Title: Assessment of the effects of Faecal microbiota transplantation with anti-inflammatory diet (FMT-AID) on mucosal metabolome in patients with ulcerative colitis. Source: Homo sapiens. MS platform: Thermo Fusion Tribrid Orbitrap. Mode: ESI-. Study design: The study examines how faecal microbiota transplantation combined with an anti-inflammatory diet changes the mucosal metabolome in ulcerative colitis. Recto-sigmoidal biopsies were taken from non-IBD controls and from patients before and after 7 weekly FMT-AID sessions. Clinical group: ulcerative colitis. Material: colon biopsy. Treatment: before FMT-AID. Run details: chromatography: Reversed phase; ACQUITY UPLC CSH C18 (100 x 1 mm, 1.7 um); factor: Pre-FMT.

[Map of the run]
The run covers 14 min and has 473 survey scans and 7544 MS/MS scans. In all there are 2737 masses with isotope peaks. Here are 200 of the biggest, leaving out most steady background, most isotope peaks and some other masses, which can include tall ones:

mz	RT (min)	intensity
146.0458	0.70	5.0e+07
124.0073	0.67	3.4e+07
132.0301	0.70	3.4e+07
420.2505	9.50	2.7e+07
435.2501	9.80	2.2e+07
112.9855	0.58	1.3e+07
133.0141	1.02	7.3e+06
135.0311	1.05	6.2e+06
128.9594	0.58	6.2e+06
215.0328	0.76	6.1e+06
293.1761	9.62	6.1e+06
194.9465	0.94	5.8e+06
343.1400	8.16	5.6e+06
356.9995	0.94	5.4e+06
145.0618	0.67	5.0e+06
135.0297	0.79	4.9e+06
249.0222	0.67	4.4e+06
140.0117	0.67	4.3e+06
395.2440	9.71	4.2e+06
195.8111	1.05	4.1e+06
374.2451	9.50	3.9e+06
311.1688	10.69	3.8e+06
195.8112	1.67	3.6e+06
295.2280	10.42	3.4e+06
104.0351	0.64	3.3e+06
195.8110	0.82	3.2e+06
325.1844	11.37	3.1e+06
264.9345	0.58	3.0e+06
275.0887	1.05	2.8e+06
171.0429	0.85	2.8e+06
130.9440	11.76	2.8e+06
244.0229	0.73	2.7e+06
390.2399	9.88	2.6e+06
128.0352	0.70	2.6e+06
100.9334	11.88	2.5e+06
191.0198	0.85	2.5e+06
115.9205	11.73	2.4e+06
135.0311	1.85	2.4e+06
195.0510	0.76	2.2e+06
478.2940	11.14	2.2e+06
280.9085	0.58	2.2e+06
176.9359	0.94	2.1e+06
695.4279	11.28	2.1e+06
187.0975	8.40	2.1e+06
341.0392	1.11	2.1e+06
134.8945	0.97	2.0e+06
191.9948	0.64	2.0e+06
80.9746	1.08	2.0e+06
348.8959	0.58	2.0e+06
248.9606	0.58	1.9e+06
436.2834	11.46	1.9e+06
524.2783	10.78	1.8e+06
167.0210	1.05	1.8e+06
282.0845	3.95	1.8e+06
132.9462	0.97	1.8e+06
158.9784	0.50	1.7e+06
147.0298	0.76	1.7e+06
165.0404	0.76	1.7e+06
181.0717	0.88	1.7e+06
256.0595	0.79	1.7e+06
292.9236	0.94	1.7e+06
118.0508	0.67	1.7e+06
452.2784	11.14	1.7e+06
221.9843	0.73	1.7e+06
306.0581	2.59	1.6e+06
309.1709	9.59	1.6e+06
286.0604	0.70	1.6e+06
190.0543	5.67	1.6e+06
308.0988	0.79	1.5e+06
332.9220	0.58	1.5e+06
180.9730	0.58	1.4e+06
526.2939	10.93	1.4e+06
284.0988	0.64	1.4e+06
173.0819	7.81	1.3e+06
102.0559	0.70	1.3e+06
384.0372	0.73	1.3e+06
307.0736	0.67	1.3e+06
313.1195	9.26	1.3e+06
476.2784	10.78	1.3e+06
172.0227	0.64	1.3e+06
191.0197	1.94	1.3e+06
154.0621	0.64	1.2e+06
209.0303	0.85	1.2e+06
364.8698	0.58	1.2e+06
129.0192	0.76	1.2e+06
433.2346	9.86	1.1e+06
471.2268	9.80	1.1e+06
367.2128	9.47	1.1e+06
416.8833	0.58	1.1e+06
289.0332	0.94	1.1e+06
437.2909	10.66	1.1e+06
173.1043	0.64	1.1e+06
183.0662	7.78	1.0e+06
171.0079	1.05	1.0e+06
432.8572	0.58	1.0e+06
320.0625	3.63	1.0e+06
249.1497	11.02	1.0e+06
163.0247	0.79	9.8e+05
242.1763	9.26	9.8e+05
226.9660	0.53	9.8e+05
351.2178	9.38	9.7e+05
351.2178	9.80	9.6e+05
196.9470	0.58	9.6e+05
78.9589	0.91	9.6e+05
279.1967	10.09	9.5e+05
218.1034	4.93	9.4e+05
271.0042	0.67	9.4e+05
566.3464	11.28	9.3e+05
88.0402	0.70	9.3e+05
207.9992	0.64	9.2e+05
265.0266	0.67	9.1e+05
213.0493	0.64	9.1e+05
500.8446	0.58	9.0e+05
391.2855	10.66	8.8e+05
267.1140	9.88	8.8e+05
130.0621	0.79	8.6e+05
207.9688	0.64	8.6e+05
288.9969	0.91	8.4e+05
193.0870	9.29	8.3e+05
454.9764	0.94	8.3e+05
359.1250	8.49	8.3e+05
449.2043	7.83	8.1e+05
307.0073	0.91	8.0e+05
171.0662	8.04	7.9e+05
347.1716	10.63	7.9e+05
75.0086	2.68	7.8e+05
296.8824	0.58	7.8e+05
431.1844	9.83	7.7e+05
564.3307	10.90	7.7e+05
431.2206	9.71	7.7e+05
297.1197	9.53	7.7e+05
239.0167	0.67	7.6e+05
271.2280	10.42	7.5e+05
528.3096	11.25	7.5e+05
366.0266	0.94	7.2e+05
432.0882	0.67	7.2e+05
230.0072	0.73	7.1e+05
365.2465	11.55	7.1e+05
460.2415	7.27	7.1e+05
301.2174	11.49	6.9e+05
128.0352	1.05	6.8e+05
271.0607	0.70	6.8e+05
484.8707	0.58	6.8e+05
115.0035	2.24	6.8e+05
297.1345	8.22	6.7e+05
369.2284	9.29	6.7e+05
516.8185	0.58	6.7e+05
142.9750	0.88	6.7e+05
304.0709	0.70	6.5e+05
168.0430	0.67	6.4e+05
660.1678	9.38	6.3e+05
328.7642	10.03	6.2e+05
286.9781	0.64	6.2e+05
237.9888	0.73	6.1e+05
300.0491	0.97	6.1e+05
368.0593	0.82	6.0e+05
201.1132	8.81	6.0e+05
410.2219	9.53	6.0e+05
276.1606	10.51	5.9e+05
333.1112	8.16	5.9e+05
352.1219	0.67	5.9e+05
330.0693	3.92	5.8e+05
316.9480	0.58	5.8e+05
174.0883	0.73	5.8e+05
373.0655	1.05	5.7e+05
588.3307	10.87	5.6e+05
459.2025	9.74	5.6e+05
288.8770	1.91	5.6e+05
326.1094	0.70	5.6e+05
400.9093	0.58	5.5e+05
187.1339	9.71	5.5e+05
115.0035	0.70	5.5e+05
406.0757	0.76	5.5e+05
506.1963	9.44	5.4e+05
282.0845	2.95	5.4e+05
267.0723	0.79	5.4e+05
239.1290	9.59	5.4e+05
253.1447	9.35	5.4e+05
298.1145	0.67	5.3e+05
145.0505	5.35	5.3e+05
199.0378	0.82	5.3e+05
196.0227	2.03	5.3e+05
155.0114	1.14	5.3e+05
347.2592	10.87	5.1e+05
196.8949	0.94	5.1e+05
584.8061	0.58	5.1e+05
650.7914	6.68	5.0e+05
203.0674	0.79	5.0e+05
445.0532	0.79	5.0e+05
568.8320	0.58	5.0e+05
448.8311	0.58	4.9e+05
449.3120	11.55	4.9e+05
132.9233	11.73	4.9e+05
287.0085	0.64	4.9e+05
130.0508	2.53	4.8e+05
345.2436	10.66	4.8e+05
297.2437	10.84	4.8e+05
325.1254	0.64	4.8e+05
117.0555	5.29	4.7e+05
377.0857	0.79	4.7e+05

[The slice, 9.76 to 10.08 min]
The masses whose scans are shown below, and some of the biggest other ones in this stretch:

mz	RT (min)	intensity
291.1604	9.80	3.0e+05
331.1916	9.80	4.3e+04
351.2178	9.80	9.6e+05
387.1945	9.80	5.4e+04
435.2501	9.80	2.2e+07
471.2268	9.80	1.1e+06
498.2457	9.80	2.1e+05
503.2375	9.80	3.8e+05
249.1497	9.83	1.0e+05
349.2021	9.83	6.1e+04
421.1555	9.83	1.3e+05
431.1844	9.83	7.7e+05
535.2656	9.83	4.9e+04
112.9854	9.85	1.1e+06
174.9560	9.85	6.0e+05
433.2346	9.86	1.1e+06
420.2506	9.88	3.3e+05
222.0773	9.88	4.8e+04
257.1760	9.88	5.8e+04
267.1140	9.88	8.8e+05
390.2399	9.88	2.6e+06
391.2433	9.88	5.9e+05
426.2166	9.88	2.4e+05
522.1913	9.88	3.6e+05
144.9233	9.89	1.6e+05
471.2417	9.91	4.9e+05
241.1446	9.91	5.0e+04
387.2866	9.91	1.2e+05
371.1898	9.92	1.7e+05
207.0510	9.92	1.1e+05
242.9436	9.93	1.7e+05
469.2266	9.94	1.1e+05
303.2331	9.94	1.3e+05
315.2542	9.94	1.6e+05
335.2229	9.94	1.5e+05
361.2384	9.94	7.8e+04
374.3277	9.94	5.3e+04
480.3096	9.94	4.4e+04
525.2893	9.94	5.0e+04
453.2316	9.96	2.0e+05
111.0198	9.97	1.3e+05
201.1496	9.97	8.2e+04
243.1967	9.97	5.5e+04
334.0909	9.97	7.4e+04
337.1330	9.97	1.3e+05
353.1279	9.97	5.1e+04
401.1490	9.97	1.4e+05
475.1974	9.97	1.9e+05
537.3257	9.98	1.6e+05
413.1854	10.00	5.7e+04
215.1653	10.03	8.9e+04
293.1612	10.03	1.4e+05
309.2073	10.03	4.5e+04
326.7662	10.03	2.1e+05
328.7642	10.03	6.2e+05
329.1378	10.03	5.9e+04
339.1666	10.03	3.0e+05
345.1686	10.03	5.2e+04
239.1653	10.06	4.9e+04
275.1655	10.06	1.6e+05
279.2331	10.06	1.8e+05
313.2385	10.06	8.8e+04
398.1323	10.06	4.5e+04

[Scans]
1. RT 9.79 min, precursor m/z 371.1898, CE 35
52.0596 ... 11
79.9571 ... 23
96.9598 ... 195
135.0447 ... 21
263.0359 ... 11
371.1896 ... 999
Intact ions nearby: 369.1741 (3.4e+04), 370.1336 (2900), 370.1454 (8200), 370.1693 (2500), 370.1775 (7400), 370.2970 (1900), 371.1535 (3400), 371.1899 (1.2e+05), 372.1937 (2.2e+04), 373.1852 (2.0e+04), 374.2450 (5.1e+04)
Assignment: The ion is C19H31O5S-. Confidence 0.93. Likely class: Benzene and substituted derivatives. This ion alone may not settle the call.
Annotated peaks: 96.9598 HO4S-; 135.0447 C8H7O2-; 371.1896 C19H31O5S- precursor

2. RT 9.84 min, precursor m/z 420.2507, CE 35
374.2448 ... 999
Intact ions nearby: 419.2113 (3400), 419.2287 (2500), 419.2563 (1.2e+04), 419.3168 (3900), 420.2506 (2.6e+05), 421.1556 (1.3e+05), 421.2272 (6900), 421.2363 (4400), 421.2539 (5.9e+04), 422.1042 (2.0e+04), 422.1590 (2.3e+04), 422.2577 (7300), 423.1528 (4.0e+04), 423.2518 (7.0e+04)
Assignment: The ion is C22H34N3O5-. Confidence 0.98. Likely class: Benzene and substituted derivatives.
Annotated peaks: 374.2448 C21H32N3O3- (loss of CH2O2)

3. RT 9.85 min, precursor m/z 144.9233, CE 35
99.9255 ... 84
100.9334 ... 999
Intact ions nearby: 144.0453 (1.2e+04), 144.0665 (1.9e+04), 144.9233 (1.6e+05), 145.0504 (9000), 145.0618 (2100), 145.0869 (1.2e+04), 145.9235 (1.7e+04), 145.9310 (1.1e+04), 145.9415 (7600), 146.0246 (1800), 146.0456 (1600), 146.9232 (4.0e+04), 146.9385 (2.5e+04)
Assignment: Likely inorganic or metal-containing ion. Confidence 0.80.

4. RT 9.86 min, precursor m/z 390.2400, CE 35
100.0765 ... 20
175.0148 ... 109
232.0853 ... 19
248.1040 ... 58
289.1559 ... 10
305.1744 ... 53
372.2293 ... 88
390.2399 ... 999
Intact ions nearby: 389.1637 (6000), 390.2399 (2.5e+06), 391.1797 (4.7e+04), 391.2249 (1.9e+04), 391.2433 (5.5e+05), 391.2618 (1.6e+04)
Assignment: The ion is C21H32N3O4-. Confidence 0.91.
Annotated peaks: 100.0765 C5H10NO-; 232.0853 C12H12N2O3-•; 248.1040 C12H14N3O3-; 289.1559 C16H21N2O3-; 372.2293 C21H30N3O3- (loss of H2O); 390.2399 C21H32N3O4- precursor

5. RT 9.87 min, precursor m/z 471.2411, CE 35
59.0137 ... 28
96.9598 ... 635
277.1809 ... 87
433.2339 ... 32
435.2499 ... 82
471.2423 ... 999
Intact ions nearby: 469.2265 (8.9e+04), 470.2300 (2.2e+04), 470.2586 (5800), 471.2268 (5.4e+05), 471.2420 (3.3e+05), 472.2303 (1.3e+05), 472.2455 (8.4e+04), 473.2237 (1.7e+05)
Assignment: Ion C24H39O7S-, likely [M-H]- of C24H40O7S; structure open. Confidence 0.89. Likely class: Steroids and steroid derivatives. This scan alone may not settle the call. The spectrum may be mixed.
Chance of each structure for C24H40O7S [M-H]-: 3-Ketopetromyzonol sulfate, CC(CCCOS(=O)(=O)O)C1CCC2C3C(O)CC4CC(=O)CCC4(C)C3CC(O)C12C 0.13; deoxycholic acid 12-sulfate, CC(CCC(=O)O)C1CCC2C3CCC4CC(O)CCC4(C)C3CC(OS(=O)(=O)O)C12C 0.04; Chenodeoxycholic acid sulfate, CC(CCC(=O)O)C1CCC2C3C(OS(=O)(=O)O)CC4CC(O)CCC4(C)C3CCC12C 0.04; Ursodeoxycholic acid 3-sulfate, CC(CCC(=O)O)C1CCC2C3C(O)CC4CC(OS(=O)(=O)O)CCC4(C)C3CCC12C 0.04; deoxycholic acid sulfate, CC(CCC(=O)OS(=O)(=O)O)C1CCC2C3C(O)CC4CCCCC4(C)C3CC(O)C12C 0.03; not listed 0.72
Annotated peaks: 59.0137 C2H3O2-; 96.9598 HO4S-; 277.1809 C17H25O3-; 471.2423 C24H39O7S- precursor

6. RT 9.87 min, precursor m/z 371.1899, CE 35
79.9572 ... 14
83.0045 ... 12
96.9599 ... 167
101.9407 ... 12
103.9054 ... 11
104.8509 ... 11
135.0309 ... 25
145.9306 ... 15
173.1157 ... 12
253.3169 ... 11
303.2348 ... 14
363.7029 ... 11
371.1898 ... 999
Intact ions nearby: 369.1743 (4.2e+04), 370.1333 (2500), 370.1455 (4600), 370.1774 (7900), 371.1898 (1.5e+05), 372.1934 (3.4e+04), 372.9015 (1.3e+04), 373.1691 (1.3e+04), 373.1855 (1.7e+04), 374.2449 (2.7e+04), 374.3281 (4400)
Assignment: The ion is C19H31O5S-. Confidence 0.90. Likely class: Benzene and substituted derivatives. This ion alone may not settle the call.
Annotated peaks: 96.9599 HO4S-; 371.1898 C19H31O5S- precursor

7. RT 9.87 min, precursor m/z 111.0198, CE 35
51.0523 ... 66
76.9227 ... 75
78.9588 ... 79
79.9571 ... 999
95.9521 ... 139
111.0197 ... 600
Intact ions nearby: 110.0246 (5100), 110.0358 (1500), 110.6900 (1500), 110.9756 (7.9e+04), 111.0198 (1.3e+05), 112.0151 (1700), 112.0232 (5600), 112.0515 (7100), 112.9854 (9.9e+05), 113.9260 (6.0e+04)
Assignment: Likely inorganic or metal-containing ion. Confidence 0.80.

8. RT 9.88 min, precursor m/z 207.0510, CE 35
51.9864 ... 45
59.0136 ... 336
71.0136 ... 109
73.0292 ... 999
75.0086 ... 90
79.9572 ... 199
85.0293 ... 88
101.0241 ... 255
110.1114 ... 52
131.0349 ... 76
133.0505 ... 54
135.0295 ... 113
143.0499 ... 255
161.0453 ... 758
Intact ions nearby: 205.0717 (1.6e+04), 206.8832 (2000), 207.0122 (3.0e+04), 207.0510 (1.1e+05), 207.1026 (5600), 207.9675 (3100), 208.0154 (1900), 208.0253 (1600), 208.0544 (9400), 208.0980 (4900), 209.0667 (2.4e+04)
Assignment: The ion is C7H11O7-. Confidence 1.00. Likely class: Organooxygen compounds.
Annotated peaks: 59.0136 C2H3O2-; 71.0136 C3H3O2-; 73.0292 C3H5O2-; 75.0086 C2H3O3-; 85.0293 C4H5O2-; 101.0241 C4H5O3-; 131.0349 C5H7O4- (loss of C2H4O3); 133.0505 C5H9O4- (loss of C2H2O3); 135.0295 C4H7O5- (loss of C3H4O2); 161.0453 C6H9O5- (loss of CH2O2)

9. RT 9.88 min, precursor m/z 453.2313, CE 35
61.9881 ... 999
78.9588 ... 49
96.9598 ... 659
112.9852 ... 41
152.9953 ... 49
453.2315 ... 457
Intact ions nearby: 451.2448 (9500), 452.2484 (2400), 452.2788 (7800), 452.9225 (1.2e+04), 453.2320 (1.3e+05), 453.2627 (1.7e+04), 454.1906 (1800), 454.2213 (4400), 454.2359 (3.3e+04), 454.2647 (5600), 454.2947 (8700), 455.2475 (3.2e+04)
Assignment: Ion formula probably C24H37O6S-. This ion alone may not settle the call.

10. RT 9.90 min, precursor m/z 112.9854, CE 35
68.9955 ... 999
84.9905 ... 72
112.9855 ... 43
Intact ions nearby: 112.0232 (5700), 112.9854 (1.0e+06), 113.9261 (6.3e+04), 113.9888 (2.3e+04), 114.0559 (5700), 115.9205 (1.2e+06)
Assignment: [M-H]- of C2HF3O2, probably Trifluoroacetic acid, O=C(O)C(F)(F)F. Confidence 0.81. Likely class: Carboxylic acids and derivatives.
Chance of each structure for C2HF3O2 [M-H]-: Trifluoroacetic acid, O=C(O)C(F)(F)F 0.81; not listed 0.19
Annotated peaks: 68.9955 CF3- (loss of CO2); 84.9905 CF3O- (loss of CO); 112.9855 C2F3O2- precursor

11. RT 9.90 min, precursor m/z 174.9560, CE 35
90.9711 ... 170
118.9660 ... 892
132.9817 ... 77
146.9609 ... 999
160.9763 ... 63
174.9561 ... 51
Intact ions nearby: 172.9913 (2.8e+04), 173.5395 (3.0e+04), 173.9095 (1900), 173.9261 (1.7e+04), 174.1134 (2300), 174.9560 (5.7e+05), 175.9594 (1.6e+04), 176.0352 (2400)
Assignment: Likely calcium adduct ion: CaC3H3O6-. Confidence 0.89.

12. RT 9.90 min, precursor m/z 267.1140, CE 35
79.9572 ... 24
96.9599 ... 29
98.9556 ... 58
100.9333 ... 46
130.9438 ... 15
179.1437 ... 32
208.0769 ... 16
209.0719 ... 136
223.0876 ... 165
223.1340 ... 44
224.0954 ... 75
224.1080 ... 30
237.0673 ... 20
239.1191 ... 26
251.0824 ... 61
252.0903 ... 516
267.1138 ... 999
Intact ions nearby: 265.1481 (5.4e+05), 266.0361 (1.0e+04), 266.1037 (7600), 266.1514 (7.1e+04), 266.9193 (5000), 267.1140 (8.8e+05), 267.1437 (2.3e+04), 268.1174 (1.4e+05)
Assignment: Ion C16H15N2O2-, likely [M-H]- of C16H16N2O2; structure open. Confidence 0.98.
Chance of each structure for C16H16N2O2 [M-H]-: CC1=CC(C)=NC1=C1C(=O)C(c2[nH]c(C)cc2C)C1=O 0.24; CC1=CC(C)N2C(=O)C3=C4C(C)=CC(C)N4C(=O)C3=C12 0.14; C=C1C=C(C)c2cc3c(C)cc(O)nc3c(O)c2N1C 0.04; not listed 0.58
Annotated peaks: 209.0719 C13H9N2O- (loss of C3H6O); 223.0876 C14H11N2O- (loss of C2H4O); 224.0954 C14H12N2O-•; 224.1080 C15H14NO- (loss of HNCO); 239.1191 C15H15N2O- (loss of CO); 251.0824 C15H11N2O2- (loss of CH4); 252.0903 C15H12N2O2-•; 267.1138 C16H15N2O2- precursor

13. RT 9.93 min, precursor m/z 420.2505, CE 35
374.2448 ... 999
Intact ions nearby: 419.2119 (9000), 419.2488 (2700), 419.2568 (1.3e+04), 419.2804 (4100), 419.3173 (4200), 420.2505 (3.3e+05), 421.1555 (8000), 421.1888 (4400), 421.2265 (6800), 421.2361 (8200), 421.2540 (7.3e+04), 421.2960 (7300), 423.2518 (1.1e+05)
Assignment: Ion formula probably C22H34N3O5-. Confidence 0.66.
Annotated peaks: 374.2448 C21H32N3O3- (loss of CH2O2)

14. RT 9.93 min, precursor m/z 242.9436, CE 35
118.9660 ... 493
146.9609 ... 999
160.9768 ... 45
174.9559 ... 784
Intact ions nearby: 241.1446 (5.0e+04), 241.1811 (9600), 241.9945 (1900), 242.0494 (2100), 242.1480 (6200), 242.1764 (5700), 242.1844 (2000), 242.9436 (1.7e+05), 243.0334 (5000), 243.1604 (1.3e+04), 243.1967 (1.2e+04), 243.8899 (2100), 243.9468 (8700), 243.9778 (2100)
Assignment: Likely inorganic or metal-containing ion. This scan alone may not settle the call. Confidence 0.78.

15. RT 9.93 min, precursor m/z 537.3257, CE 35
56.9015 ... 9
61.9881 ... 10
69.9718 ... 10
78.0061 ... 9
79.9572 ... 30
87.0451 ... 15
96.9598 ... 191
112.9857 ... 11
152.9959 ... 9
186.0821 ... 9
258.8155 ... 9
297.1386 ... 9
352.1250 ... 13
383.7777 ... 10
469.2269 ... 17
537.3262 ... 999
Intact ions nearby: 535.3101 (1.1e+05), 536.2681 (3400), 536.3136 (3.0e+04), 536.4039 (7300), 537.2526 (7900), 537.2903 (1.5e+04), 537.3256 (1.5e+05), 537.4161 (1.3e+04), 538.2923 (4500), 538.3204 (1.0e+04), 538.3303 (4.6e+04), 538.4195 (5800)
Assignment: Ion formula probably C30H49O6S-. The call may need more than this one scan. Confidence 0.82.
Annotated peaks: 87.0451 C4H7O2-; 96.9598 HO4S-; 537.3262 C30H49O6S- precursor

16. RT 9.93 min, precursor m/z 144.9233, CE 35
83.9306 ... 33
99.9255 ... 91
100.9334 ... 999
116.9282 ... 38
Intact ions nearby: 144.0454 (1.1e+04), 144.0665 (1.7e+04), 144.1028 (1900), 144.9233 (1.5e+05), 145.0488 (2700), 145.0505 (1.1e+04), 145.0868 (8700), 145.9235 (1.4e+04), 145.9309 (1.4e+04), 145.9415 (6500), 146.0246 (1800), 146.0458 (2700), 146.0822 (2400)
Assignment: Likely inorganic or metal-containing ion. Confidence 0.80.

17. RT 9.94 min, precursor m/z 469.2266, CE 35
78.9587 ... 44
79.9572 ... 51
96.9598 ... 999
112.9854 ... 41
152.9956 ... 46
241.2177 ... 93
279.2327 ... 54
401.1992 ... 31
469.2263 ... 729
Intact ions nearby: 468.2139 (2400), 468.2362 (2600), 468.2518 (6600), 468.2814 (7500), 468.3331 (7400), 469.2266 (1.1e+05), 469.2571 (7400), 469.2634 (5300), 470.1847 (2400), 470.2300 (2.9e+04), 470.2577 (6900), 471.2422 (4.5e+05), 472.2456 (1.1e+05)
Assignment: Ion C24H37O7S-, likely [M-H]- of C24H38O7S; structure open. Confidence 0.88. Likely class: Steroids and steroid derivatives.
Annotated peaks: 96.9598 HO4S-; 241.2177 C15H29O2-; 279.2327 C18H31O2-; 469.2263 C24H37O7S- precursor

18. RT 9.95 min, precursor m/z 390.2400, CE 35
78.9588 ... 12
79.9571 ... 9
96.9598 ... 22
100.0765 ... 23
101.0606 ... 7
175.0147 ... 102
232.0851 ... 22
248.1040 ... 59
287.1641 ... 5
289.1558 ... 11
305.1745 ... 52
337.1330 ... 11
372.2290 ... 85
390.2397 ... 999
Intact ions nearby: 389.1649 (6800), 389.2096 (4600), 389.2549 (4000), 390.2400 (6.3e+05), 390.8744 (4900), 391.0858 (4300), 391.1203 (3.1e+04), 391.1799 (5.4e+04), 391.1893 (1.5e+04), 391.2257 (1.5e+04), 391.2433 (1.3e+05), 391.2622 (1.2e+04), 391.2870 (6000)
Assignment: The ion is C21H32N3O4-. Confidence 0.91.
Annotated peaks: 100.0765 C5H10NO-; 101.0606 C5H9O2-; 232.0851 C12H12N2O3-•; 248.1040 C12H14N3O3-; 287.1641 C18H23O3-; 289.1558 C16H21N2O3-; 305.1745 C18H25O4- (loss of C3H7N3); 372.2290 C21H30N3O3- (loss of H2O); 390.2397 C21H32N3O4- precursor

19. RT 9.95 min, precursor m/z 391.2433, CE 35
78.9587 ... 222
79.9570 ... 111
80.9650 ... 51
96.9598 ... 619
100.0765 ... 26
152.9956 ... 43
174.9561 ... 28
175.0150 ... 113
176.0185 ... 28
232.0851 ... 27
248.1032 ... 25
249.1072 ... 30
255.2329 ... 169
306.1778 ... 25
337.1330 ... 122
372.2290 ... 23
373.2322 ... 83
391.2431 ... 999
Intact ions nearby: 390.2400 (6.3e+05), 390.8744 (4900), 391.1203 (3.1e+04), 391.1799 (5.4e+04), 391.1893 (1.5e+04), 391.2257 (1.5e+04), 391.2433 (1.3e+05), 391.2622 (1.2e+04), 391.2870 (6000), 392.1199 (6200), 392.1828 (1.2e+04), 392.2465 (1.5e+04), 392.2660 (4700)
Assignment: Ion formula probably C21H32N3O4-. The selected precursor is its M+1 isotope peak. The spectrum may be mixed.

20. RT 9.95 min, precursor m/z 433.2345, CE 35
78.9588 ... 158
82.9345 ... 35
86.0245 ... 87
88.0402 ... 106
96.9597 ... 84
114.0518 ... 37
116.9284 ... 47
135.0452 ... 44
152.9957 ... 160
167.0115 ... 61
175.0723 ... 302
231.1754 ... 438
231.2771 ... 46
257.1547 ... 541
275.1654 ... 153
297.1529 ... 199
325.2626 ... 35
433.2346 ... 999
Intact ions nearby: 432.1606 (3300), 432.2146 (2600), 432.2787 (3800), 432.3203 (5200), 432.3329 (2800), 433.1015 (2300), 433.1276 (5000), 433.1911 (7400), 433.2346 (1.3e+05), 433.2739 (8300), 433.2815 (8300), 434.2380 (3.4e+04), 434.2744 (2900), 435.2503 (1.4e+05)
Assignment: Ion C23H33N2O6-, likely [M-H]- of C23H34N2O6; structure open. Confidence 0.81.
Chance of each structure for C23H34N2O6 [M-H]-: CC(C)(C)c1cc(C=CC(=O)OCCNC(=O)C(=O)NCCO)cc(C(C)(C)C)c1O (in silico) 0.19; not listed 0.81
Annotated peaks: 86.0245 C3H4NO2-; 88.0402 C3H6NO2-; 135.0452 C8H7O2-; 175.0723 C6H11N2O4-; 231.1754 C16H23O-; 257.1547 C17H21O2-; 275.1654 C17H23O3-; 297.1529 C22H19N-•; 433.2346 C23H33N2O6- precursor

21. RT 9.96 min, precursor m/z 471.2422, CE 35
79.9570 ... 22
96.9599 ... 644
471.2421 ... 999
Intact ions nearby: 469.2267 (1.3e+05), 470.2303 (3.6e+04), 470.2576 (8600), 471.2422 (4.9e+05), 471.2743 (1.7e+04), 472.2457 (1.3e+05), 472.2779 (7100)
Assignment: Ion C24H39O7S-, likely [M-H]- of C24H40O7S; structure open. Confidence 0.97. Likely class: Steroids and steroid derivatives.
Chance of each structure for C24H40O7S [M-H]-: 3-Ketopetromyzonol sulfate, CC(CCCOS(=O)(=O)O)C1CCC2C3C(O)CC4CC(=O)CCC4(C)C3CC(O)C12C 0.14; deoxycholic acid 12-sulfate, CC(CCC(=O)O)C1CCC2C3CCC4CC(O)CCC4(C)C3CC(OS(=O)(=O)O)C12C 0.04; Chenodeoxycholic acid sulfate, CC(CCC(=O)O)C1CCC2C3C(OS(=O)(=O)O)CC4CC(O)CCC4(C)C3CCC12C 0.04; Ursodeoxycholic acid 3-sulfate, CC(CCC(=O)O)C1CCC2C3C(O)CC4CC(OS(=O)(=O)O)CCC4(C)C3CCC12C 0.04; deoxycholic acid sulfate, CC(CCC(=O)OS(=O)(=O)O)C1CCC2C3C(O)CC4CCCCC4(C)C3CC(O)C12C 0.04; not listed 0.70
Annotated peaks: 96.9599 HO4S-; 471.2421 C24H39O7S- precursor

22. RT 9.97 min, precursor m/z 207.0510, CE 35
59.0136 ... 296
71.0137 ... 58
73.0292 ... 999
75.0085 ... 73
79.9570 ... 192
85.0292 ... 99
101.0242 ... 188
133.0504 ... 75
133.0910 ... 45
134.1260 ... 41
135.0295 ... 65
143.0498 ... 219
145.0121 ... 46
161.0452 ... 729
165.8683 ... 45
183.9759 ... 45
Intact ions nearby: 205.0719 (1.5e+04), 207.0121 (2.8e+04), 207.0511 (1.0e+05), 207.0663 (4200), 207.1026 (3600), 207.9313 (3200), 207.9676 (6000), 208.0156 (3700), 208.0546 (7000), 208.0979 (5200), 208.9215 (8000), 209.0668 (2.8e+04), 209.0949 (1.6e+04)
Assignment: The ion is C7H11O7-. Confidence 1.00. Likely class: Organooxygen compounds.
Annotated peaks: 59.0136 C2H3O2-; 71.0137 C3H3O2-; 73.0292 C3H5O2-; 75.0085 C2H3O3-; 85.0292 C4H5O2-; 101.0242 C4H5O3-; 133.0504 C5H9O4- (loss of C2H2O3); 135.0295 C4H7O5- (loss of C3H4O2); 161.0452 C6H9O5- (loss of CH2O2)

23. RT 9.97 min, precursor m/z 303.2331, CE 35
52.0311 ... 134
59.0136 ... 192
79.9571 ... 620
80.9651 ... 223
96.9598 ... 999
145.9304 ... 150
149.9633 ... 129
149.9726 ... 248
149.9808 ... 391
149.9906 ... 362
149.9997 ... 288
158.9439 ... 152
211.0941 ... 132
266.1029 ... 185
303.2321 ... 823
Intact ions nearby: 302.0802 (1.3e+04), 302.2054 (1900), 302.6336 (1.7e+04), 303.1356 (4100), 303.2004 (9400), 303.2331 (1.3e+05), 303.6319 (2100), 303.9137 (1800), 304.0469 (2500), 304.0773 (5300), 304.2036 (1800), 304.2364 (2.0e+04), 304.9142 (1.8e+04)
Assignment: The ion is C20H31O2-. This scan alone may not settle the call. Much of the strong signal is not assigned to this ion.

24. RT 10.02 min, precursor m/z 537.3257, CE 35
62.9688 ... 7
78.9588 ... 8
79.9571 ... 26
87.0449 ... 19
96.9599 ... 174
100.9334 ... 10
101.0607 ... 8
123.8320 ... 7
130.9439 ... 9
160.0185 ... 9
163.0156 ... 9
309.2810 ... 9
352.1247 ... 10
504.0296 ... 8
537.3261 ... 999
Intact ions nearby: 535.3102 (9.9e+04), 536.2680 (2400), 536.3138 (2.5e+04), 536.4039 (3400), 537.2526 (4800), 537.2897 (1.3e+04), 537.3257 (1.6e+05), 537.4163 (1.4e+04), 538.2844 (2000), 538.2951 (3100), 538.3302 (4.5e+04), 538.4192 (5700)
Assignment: Ion C30H49O6S-, likely [M-H]- of C30H50O6S; structure open. Confidence 0.92.
Chance of each structure for C30H50O6S [M-H]-: CC(C)=CC(O)CC(C)C1CCC2(C)C3CCC4C(C)(CO)C(OS(=O)(=O)O)CCC45CC35CCC12C 0.13; not listed 0.87
Annotated peaks: 87.0449 C4H7O2-; 96.9599 HO4S-; 101.0607 C5H9O2-; 537.3261 C30H49O6S- precursor

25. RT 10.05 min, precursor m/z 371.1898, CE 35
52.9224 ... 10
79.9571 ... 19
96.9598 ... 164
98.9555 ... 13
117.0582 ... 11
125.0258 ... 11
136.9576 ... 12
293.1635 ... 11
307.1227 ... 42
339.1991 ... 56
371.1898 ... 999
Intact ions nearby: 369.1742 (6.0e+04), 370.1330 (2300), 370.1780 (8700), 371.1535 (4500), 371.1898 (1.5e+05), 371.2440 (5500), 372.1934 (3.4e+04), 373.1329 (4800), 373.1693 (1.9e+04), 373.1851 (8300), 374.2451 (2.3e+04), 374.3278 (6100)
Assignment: The ion is C19H31O5S-. Confidence 0.98. Likely class: Benzene and substituted derivatives. This ion alone may not settle the call.
Annotated peaks: 96.9598 HO4S-; 371.1898 C19H31O5S- precursor

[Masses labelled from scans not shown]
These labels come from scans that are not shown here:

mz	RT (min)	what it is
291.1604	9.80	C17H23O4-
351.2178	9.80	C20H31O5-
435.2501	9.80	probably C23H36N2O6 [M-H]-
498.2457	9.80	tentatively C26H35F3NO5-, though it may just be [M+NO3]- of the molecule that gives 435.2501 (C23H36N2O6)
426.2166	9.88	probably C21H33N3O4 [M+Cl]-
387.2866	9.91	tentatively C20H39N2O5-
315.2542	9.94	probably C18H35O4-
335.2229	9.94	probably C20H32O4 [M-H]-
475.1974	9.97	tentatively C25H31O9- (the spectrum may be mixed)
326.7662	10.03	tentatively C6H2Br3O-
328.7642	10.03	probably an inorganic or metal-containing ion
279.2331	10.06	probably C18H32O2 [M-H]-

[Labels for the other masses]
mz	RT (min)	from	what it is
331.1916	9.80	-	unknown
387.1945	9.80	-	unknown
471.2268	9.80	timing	probably [M+Cl]- of the molecule that gives 435.2501 (C23H36N2O6)
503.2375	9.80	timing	probably [M-H+HCOONa]- of the molecule that gives 435.2501 (C23H36N2O6)
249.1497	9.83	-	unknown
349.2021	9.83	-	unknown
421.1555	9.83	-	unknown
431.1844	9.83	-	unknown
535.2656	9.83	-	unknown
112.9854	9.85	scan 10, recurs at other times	likely Trifluoroacetic acid, C2HF3O2 [M-H]-, usually a lab contaminant (perhaps background, or a peak's tail)
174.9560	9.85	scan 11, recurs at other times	probably a calcium adduct ion (perhaps background, or a peak's tail)
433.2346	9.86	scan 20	probably C23H34N2O6 [M-H]-
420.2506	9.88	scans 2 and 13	C22H34N3O5-
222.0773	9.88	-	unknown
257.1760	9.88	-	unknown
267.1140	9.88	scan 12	probably C16H16N2O2 [M-H]-
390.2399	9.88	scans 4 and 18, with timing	probably [M-H]- of the molecule that gives 426.2166 (C21H33N3O4)
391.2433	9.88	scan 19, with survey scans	probably an isotope peak of 390.2399
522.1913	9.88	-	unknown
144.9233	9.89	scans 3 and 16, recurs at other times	probably an inorganic or metal-containing ion (perhaps background, or a peak's tail)
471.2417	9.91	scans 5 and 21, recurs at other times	probably C24H40O7S [M-H]- (the spectrum may be mixed) (perhaps background, or a peak's tail)
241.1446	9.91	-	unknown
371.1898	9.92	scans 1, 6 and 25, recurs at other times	probably C19H31O5S- (perhaps background, or a peak's tail)
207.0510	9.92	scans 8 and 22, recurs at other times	C7H11O7- (perhaps background, or a peak's tail)
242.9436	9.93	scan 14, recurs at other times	probably an inorganic or metal-containing ion (perhaps background, or a peak's tail)
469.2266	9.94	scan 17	probably C24H38O7S [M-H]-
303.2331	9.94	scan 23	probably C20H31O2- (the spectrum may be mixed)
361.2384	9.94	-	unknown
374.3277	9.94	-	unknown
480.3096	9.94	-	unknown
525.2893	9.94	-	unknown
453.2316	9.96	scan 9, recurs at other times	tentatively C24H37O6S- (perhaps background, or a peak's tail)
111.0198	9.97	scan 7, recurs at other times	probably an inorganic or metal-containing ion (perhaps background, or a peak's tail)
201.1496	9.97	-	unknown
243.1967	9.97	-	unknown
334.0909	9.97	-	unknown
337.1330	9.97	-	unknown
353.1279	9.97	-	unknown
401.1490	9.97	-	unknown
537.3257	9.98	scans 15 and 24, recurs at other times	probably C30H50O6S [M-H]- (perhaps background, or a peak's tail)
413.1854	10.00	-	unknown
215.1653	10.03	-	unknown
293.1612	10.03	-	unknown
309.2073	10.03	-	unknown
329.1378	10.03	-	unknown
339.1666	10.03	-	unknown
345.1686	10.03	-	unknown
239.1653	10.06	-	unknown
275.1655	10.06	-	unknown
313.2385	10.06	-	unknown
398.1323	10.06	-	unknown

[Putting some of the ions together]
- At 9.80 min, 3 masses probably come from one molecule, C23H36N2O6: 435.2501 [M-H]-, 471.2268 [M+Cl]- and 503.2375 [M-H+HCOONa]-.
- At 9.88 min, 2 masses probably come from one molecule, C21H33N3O4: 426.2166 [M+Cl]- and 390.2399 [M-H]-.